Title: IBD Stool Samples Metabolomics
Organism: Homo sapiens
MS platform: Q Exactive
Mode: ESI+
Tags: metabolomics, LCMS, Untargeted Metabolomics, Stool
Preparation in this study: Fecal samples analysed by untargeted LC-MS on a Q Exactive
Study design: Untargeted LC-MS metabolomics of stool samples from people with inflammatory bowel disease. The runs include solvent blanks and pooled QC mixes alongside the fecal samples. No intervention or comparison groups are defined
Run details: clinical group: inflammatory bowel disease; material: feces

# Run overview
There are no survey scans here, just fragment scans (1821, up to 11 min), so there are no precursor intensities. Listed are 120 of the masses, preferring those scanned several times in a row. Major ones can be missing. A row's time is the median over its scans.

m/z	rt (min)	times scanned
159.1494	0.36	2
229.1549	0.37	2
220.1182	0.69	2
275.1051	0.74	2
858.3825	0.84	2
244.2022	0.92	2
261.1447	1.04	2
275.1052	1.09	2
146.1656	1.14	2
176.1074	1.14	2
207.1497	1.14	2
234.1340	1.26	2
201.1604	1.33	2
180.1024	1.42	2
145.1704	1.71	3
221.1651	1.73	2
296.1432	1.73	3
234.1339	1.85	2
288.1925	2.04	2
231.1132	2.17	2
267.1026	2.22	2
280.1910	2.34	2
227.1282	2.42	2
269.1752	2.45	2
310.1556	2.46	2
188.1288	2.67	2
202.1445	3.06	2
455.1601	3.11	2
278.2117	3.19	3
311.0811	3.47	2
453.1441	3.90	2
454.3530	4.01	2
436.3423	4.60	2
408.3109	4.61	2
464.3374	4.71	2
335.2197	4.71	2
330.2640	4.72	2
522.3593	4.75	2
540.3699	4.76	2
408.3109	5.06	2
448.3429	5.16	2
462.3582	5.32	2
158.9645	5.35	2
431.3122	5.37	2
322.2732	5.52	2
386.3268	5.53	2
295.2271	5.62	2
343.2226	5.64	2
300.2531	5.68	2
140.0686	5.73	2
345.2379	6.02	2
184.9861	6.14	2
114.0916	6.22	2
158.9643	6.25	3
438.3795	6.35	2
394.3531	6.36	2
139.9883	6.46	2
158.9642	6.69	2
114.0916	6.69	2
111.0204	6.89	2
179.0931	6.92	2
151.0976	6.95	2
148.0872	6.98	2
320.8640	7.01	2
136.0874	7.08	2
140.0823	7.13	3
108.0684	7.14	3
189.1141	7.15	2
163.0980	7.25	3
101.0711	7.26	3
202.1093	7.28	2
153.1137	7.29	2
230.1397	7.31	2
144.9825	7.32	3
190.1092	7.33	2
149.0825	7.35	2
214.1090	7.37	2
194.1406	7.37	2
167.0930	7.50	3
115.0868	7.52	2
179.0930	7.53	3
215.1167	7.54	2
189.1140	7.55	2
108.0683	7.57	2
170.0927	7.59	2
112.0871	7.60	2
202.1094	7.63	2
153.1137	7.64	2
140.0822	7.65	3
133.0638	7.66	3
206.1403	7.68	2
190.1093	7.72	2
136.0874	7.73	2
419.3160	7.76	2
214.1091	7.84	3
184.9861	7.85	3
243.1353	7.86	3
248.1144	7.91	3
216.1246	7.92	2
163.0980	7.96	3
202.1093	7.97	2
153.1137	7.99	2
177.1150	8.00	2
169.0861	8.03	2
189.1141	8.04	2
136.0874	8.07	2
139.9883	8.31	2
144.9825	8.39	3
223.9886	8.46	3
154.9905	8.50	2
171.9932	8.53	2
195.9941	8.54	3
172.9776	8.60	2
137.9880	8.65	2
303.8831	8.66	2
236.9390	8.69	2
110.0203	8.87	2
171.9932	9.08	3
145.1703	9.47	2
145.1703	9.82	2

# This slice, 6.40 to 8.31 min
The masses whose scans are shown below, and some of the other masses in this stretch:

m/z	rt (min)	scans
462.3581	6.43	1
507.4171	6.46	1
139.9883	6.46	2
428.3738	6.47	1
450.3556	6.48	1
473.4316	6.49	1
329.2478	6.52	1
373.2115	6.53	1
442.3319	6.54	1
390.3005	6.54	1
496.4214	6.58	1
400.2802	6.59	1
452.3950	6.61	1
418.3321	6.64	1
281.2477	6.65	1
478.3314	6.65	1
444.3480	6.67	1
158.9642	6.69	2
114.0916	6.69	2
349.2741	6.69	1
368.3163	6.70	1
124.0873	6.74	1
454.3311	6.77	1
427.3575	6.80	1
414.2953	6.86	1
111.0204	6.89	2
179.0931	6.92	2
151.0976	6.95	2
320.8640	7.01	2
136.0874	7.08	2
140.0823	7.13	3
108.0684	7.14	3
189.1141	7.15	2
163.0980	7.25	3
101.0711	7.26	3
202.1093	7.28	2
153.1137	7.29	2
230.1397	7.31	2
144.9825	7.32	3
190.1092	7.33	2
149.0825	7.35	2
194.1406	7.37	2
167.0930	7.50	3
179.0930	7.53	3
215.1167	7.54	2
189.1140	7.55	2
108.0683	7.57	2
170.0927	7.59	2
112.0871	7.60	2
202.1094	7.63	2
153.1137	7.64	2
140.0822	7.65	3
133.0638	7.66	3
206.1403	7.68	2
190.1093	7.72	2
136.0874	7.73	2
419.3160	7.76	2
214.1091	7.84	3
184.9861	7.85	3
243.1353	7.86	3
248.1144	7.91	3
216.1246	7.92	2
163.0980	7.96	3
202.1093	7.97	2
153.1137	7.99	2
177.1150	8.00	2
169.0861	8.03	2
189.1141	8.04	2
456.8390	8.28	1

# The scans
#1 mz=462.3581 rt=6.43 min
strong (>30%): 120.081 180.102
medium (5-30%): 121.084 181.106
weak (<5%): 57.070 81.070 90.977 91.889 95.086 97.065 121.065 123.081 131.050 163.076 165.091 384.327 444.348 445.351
Likely formula C28H47NO4 ([M+H]+, ion C28H48NO4+). Likely class: Carboxylic acids and derivatives.
Structure candidates for C28H47NO4 [M+H]+, most likely first: 0.13 CCCCCCC(O)CCCCCCCCCCC(=O)NC(Cc1ccccc1)C(=O)OC (in silico); 0.05 CCCCCCCCCCCCCCCC(O)CC(=O)NC(Cc1ccccc1)C(=O)OC (in silico); 0.82 other
Fragment ions: 444.348 C28H46NO3+ loss of H2O; 180.102 C10H14NO2+; 165.091 C10H13O2+; 163.076 C10H11O2+; 120.081 C8H10N+

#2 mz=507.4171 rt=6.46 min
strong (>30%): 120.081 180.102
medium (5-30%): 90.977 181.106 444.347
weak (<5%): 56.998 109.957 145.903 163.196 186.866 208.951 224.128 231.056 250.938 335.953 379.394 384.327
Low-mass fragments fit 120.081 C8H10N+. Commonly read as 120.081 (phenylalanine immonium), though other structures fit. Tentative formulas, best first: C30H55N2O4+, score 0.33. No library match.

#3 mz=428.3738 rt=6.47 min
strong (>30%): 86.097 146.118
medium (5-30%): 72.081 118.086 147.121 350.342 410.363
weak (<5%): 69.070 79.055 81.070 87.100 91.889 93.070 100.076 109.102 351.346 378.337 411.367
Composition C25H50NO4+; not identified further. Likely class: Carboxylic acids and derivatives.
Fragment ions: 410.363 C25H48NO3+ loss of H2O; 350.342 C23H44NO+ loss of C2H6O3; 146.118 C7H16NO2+; 118.086 C5H12NO2+; 86.097 C5H12N+; 72.081 C4H10N+

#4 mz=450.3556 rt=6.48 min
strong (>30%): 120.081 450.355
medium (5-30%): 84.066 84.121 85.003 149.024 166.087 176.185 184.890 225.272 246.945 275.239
Likely formula C25H49NO4 ([M+Na]+, ion C25H49NNaO4+). Likely class: Carboxylic acids and derivatives. This ion alone may not settle the call.
Fragment ions: 450.355 C25H49NNaO4+ (precursor); 166.087 C9H12NO2+; 120.081 C8H10N+

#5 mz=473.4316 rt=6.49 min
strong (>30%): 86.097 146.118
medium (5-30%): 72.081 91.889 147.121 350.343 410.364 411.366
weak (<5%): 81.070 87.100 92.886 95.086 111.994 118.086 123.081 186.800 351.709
Tentative composition C27H57N2O4+.
Fragment ions: 410.364 C25H48NO3+; 146.118 C7H16NO2+; 95.086 C7H11+; 86.097 C5H12N+; 72.081 C4H10N+

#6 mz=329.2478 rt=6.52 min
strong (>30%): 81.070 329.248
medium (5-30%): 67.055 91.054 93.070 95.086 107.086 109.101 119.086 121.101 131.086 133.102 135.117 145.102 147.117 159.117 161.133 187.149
Composition C22H33O2+; not identified further.
Fragment ions: 329.248 C22H33O2+ (precursor); 187.149 C14H19+; 161.133 C12H17+; 159.117 C12H15+; 147.117 C11H15+; 145.102 C11H13+; 135.117 C10H15+; 133.102 C10H13+; 131.086 C10H11+; 121.101 C9H13+; 119.086 C9H11+; 109.101 C8H13+; 107.086 C8H11+; 95.086 C7H11+; 93.070 C7H9+; 91.054 C7H7+; 81.070 C6H9+; 67.055 C5H7+

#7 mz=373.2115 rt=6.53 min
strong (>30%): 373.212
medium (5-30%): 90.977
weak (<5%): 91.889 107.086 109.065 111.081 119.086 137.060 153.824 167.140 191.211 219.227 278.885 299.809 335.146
Low-mass fragments fit 119.086 C9H11+, 111.081 C7H11O+, 109.065 C7H9O+, 107.086 C8H11+. No formula scored well. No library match.

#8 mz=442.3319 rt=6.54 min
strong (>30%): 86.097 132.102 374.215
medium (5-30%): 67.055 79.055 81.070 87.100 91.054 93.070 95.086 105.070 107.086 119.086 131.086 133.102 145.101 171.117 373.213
Likely formula C28H43NO3 ([M+H]+, ion C28H44NO3+). Likely class: Carboxylic acids and derivatives.
Fragment ions: 171.117 C13H15+; 145.101 C11H13+; 133.102 C10H13+; 132.102 C6H14NO2+; 131.086 C10H11+; 119.086 C9H11+; 107.086 C8H11+; 105.070 C8H9+; 95.086 C7H11+; 93.070 C7H9+; 91.054 C7H7+; 86.097 C5H12N+; 81.070 C6H9+; 79.055 C6H7+; 67.055 C5H7+

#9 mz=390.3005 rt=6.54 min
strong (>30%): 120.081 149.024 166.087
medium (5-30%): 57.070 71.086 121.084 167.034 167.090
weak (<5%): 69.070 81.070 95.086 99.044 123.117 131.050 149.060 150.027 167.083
Likely Phe-C15:0, CCCCCCCCCCCCCCC(=O)NC(Cc1ccccc1)C(=O)O or a close isomer (C24H39NO3, [M+H]+). Likely class: Carboxylic acids and derivatives.
Structure candidates for C24H39NO3 [M+H]+, most likely first: 0.29 Phe-C15:0, CCCCCCCCCCCCCCC(=O)NC(Cc1ccccc1)C(=O)O; 0.71 other
Fragment ions: 166.087 C9H12NO2+; 149.024 C8H5O3+; 120.081 C8H10N+; 71.086 C5H11+; 57.070 C4H9+

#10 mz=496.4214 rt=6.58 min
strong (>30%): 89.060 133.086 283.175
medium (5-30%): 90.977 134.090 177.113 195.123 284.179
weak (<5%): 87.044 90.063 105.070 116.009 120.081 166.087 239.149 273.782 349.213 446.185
Likely formula C26H54O7 ([M+NH4]+, ion C26H58NO7+). Likely class: Organooxygen compounds.
Fragment ions: 283.175 C12H27O7+; 195.123 C8H19O5+; 87.044 C4H7O2+

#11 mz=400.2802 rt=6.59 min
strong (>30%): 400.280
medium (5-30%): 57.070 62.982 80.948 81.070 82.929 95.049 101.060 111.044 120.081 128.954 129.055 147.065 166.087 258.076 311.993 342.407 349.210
Low-mass fragments fit 147.065 C6H11O4+, 129.055 C6H9O3+, 120.081 C8H10N+, 111.044 C6H7O2+, 101.060 C5H9O2+, 95.049 C6H7O+, 81.070 C6H9+, 57.070 C4H9+. Commonly read as 120.081 (phenylalanine immonium), though other structures fit. No formula scored well. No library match.

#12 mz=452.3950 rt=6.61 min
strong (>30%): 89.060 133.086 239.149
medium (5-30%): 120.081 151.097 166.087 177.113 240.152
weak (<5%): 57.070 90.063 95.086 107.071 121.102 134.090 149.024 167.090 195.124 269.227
Composition C24H54NO6+; not identified further. Likely class: Organooxygen compounds.
Fragment ions: 239.149 C10H23O6+; 195.124 C8H19O5+; 151.097 C6H15O4+

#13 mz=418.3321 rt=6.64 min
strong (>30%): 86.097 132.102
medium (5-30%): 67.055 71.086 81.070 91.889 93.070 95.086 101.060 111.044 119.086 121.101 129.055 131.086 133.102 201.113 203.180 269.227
Likely formula C26H43NO3 ([M+H]+, ion C26H44NO3+).
Fragment ions: 269.227 C20H29+; 203.180 C15H23+; 133.102 C10H13+; 132.102 C6H14NO2+; 131.086 C10H11+; 129.055 C6H9O3+; 121.101 C9H13+; 119.086 C9H11+; 111.044 C6H7O2+; 101.060 C5H9O2+; 95.086 C7H11+; 93.070 C7H9+; 86.097 C5H12N+; 81.070 C6H9+; 71.086 C5H11+; 67.055 C5H7+

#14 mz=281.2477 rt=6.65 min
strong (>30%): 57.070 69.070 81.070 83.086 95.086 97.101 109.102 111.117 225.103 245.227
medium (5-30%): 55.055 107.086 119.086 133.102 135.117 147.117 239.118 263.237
Composition C18H33O2+; not identified further.
Fragment ions: 263.237 C18H31O+ loss of H2O; 245.227 C18H29+ loss of 2 H2O; 147.117 C11H15+; 135.117 C10H15+; 133.102 C10H13+; 119.086 C9H11+; 111.117 C8H15+; 109.102 C8H13+; 107.086 C8H11+; 97.101 C7H13+; 95.086 C7H11+; 83.086 C6H11+; 81.070 C6H9+; 69.070 C5H9+; 57.070 C4H9+; 55.055 C4H7+

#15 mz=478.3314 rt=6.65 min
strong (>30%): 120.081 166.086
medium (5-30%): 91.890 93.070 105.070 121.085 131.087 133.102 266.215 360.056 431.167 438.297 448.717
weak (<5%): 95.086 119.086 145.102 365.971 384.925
Tentatively the lipid FA 22:5 amide of phenylalanine (C31H43NO3, [M+H]+).
Fragment ions: 166.086 C9H12NO2+; 145.102 C11H13+; 133.102 C10H13+; 131.087 C10H11+; 120.081 C8H10N+; 119.086 C9H11+; 105.070 C8H9+; 95.086 C7H11+; 93.070 C7H9+

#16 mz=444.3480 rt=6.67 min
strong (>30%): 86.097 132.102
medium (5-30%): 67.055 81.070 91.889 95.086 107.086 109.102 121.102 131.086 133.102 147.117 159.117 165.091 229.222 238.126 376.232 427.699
Likely formula C28H45NO3 ([M+H]+, ion C28H46NO3+).
Fragment ions: 165.091 C10H13O2+; 159.117 C12H15+; 147.117 C11H15+; 133.102 C10H13+; 132.102 C6H14NO2+; 131.086 C10H11+; 121.102 C9H13+; 109.102 C8H13+; 107.086 C8H11+; 95.086 C7H11+; 86.097 C5H12N+; 81.070 C6H9+; 67.055 C5H7+

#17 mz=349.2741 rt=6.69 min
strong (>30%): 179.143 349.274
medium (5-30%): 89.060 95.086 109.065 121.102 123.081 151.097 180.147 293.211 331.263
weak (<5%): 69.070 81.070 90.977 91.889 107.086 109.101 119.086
Composition C22H37O3+; not identified further.
Fragment ions: 349.274 C22H37O3+ (precursor); 331.263 C22H35O2+ loss of H2O; 293.211 C18H29O3+ loss of C4H8; 179.143 C12H19O+; 123.081 C8H11O+; 121.102 C9H13+; 119.086 C9H11+; 109.101 C8H13+; 109.065 C7H9O+; 107.086 C8H11+; 95.086 C7H11+; 81.070 C6H9+; 69.070 C5H9+

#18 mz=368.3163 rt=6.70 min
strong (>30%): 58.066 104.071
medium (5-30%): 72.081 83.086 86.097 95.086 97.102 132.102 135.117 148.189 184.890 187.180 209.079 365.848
Level 3: related to FA 18:1 amide of norvaline, with -CH2 (-14.0157 Da). 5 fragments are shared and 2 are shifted. That gives C22H41NO3 ([M+H]+). Reads as one CH2 fewer (demethylated form or lower homolog). Treat the relationship as a lead only.
Fragment ions: 135.117 C10H15+; 132.102 C6H14NO2+; 104.071 C4H10NO2+; 97.102 C7H13+; 95.086 C7H11+; 86.097 C5H12N+; 83.086 C6H11+; 72.081 C4H10N+; 58.066 C3H8N+

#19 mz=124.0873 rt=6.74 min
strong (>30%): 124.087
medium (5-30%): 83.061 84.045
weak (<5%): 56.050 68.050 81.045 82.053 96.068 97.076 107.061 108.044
Composition C6H10N3+; not identified further.
Fragment ions: 124.087 C6H10N3+ (precursor); 107.061 C6H7N2+ loss of NH3; 97.076 C5H9N2+ loss of HCN; 83.061 C4H7N2+ loss of C2H3N; 81.045 C4H5N2+ loss of C2H5N; 68.050 C4H6N+ loss of C2H4N2; 56.050 C3H6N+ loss of C3H4N2

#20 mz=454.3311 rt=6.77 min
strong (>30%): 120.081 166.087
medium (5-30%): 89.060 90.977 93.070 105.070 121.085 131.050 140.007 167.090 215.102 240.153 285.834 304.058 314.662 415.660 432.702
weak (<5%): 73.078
Low-mass fragments fit 120.081 C8H10N+, 105.070 C8H9+, 93.070 C7H9+, 89.060 C4H9O2+. Commonly read as 120.081 (phenylalanine immonium), though other structures fit. Tentative formulas, best first: C29H44NO3+, score 0.29. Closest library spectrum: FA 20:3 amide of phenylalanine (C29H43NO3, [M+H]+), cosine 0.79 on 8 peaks; too weak to name it.

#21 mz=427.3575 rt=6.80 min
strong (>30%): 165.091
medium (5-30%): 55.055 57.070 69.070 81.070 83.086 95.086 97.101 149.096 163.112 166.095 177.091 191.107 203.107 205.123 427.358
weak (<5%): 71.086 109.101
Composition C29H47O2+; not identified further. Likely class: Prenol lipids.
Fragment ions: 427.358 C29H47O2+ (precursor); 205.123 C13H17O2+; 203.107 C13H15O2+; 191.107 C12H15O2+; 177.091 C11H13O2+; 165.091 C10H13O2+; 163.112 C11H15O+; 149.096 C10H13O+; 97.101 C7H13+; 95.086 C7H11+; 83.086 C6H11+; 81.070 C6H9+; 69.070 C5H9+; 57.070 C4H9+; 55.055 C4H7+

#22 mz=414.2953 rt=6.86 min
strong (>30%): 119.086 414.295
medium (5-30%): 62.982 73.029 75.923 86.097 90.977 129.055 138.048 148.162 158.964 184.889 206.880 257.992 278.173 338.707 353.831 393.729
Low-mass fragments fit 129.055 C6H9O3+, 119.086 C9H11+, 86.097 C5H12N+, 73.029 C3H5O2+. Commonly read as 86.097 (leucine or isoleucine immonium), though other structures fit. No formula scored well. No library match.

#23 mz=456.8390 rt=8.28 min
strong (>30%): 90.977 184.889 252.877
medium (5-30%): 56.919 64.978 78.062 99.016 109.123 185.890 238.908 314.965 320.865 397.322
Likely inorganic or metal-containing ion.

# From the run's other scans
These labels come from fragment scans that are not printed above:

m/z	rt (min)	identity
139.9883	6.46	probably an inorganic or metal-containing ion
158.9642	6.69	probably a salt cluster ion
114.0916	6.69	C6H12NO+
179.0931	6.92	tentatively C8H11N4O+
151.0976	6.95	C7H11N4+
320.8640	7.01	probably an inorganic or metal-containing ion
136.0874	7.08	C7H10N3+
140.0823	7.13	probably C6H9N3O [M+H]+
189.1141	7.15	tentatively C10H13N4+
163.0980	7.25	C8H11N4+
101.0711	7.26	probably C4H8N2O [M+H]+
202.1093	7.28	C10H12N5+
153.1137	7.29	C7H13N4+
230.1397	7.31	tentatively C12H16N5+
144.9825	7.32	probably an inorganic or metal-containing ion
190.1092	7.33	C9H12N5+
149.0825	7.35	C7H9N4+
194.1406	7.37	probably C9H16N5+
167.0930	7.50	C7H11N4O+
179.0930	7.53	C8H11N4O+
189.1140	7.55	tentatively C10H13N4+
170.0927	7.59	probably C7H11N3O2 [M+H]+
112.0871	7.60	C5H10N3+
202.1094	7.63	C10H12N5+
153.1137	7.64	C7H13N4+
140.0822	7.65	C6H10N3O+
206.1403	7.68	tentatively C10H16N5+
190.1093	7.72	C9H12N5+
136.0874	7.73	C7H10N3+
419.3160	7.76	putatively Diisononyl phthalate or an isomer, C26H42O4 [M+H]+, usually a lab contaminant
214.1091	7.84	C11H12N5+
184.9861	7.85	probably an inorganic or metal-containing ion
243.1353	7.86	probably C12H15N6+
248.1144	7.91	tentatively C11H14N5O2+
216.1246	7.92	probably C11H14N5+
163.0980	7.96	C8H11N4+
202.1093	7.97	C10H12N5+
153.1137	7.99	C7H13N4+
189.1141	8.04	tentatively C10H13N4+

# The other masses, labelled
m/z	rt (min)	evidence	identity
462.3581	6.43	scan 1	probably C28H47NO4 [M+H]+
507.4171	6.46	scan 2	unassigned
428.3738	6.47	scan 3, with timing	probably [M+H]+ of the molecule that gives 450.3556 (C25H49NO4)
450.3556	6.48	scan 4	probably C25H49NO4 [M+Na]+
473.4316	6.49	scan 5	tentatively C27H57N2O4+
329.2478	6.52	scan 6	C22H33O2+
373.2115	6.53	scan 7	unassigned
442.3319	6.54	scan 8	probably C28H43NO3 [M+H]+
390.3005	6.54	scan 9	likely Phe-C15:0 or an isomer, C24H39NO3 [M+H]+
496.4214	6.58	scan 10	probably C26H54O7 [M+NH4]+, in a PEG-type series, so probably a contaminant
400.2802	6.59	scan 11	unassigned
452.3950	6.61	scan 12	C24H54NO6+, in a PEG-type series, so probably a contaminant
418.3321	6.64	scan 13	probably C26H43NO3 [M+H]+
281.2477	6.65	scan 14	C18H33O2+
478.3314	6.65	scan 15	tentatively FA 22:5 amide of phenylalanine, C31H43NO3 [M+H]+
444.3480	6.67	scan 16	probably C28H45NO3 [M+H]+
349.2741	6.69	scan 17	C22H37O3+
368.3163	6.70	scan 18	probably C22H41NO3 [M+H]+
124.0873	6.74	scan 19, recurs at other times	C6H10N3+ (perhaps background, or a peak's tail)
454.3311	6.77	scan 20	unassigned
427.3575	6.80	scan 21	C29H47O2+
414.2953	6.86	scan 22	unassigned
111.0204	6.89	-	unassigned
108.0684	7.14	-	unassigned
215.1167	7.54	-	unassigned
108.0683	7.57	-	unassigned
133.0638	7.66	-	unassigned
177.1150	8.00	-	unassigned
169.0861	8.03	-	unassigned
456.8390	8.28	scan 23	probably an inorganic or metal-containing ion

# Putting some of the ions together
- At 6.48 min, 2 masses probably come from one molecule, C25H49NO4: 450.3556 [M+Na]+ and 428.3738 [M+H]+.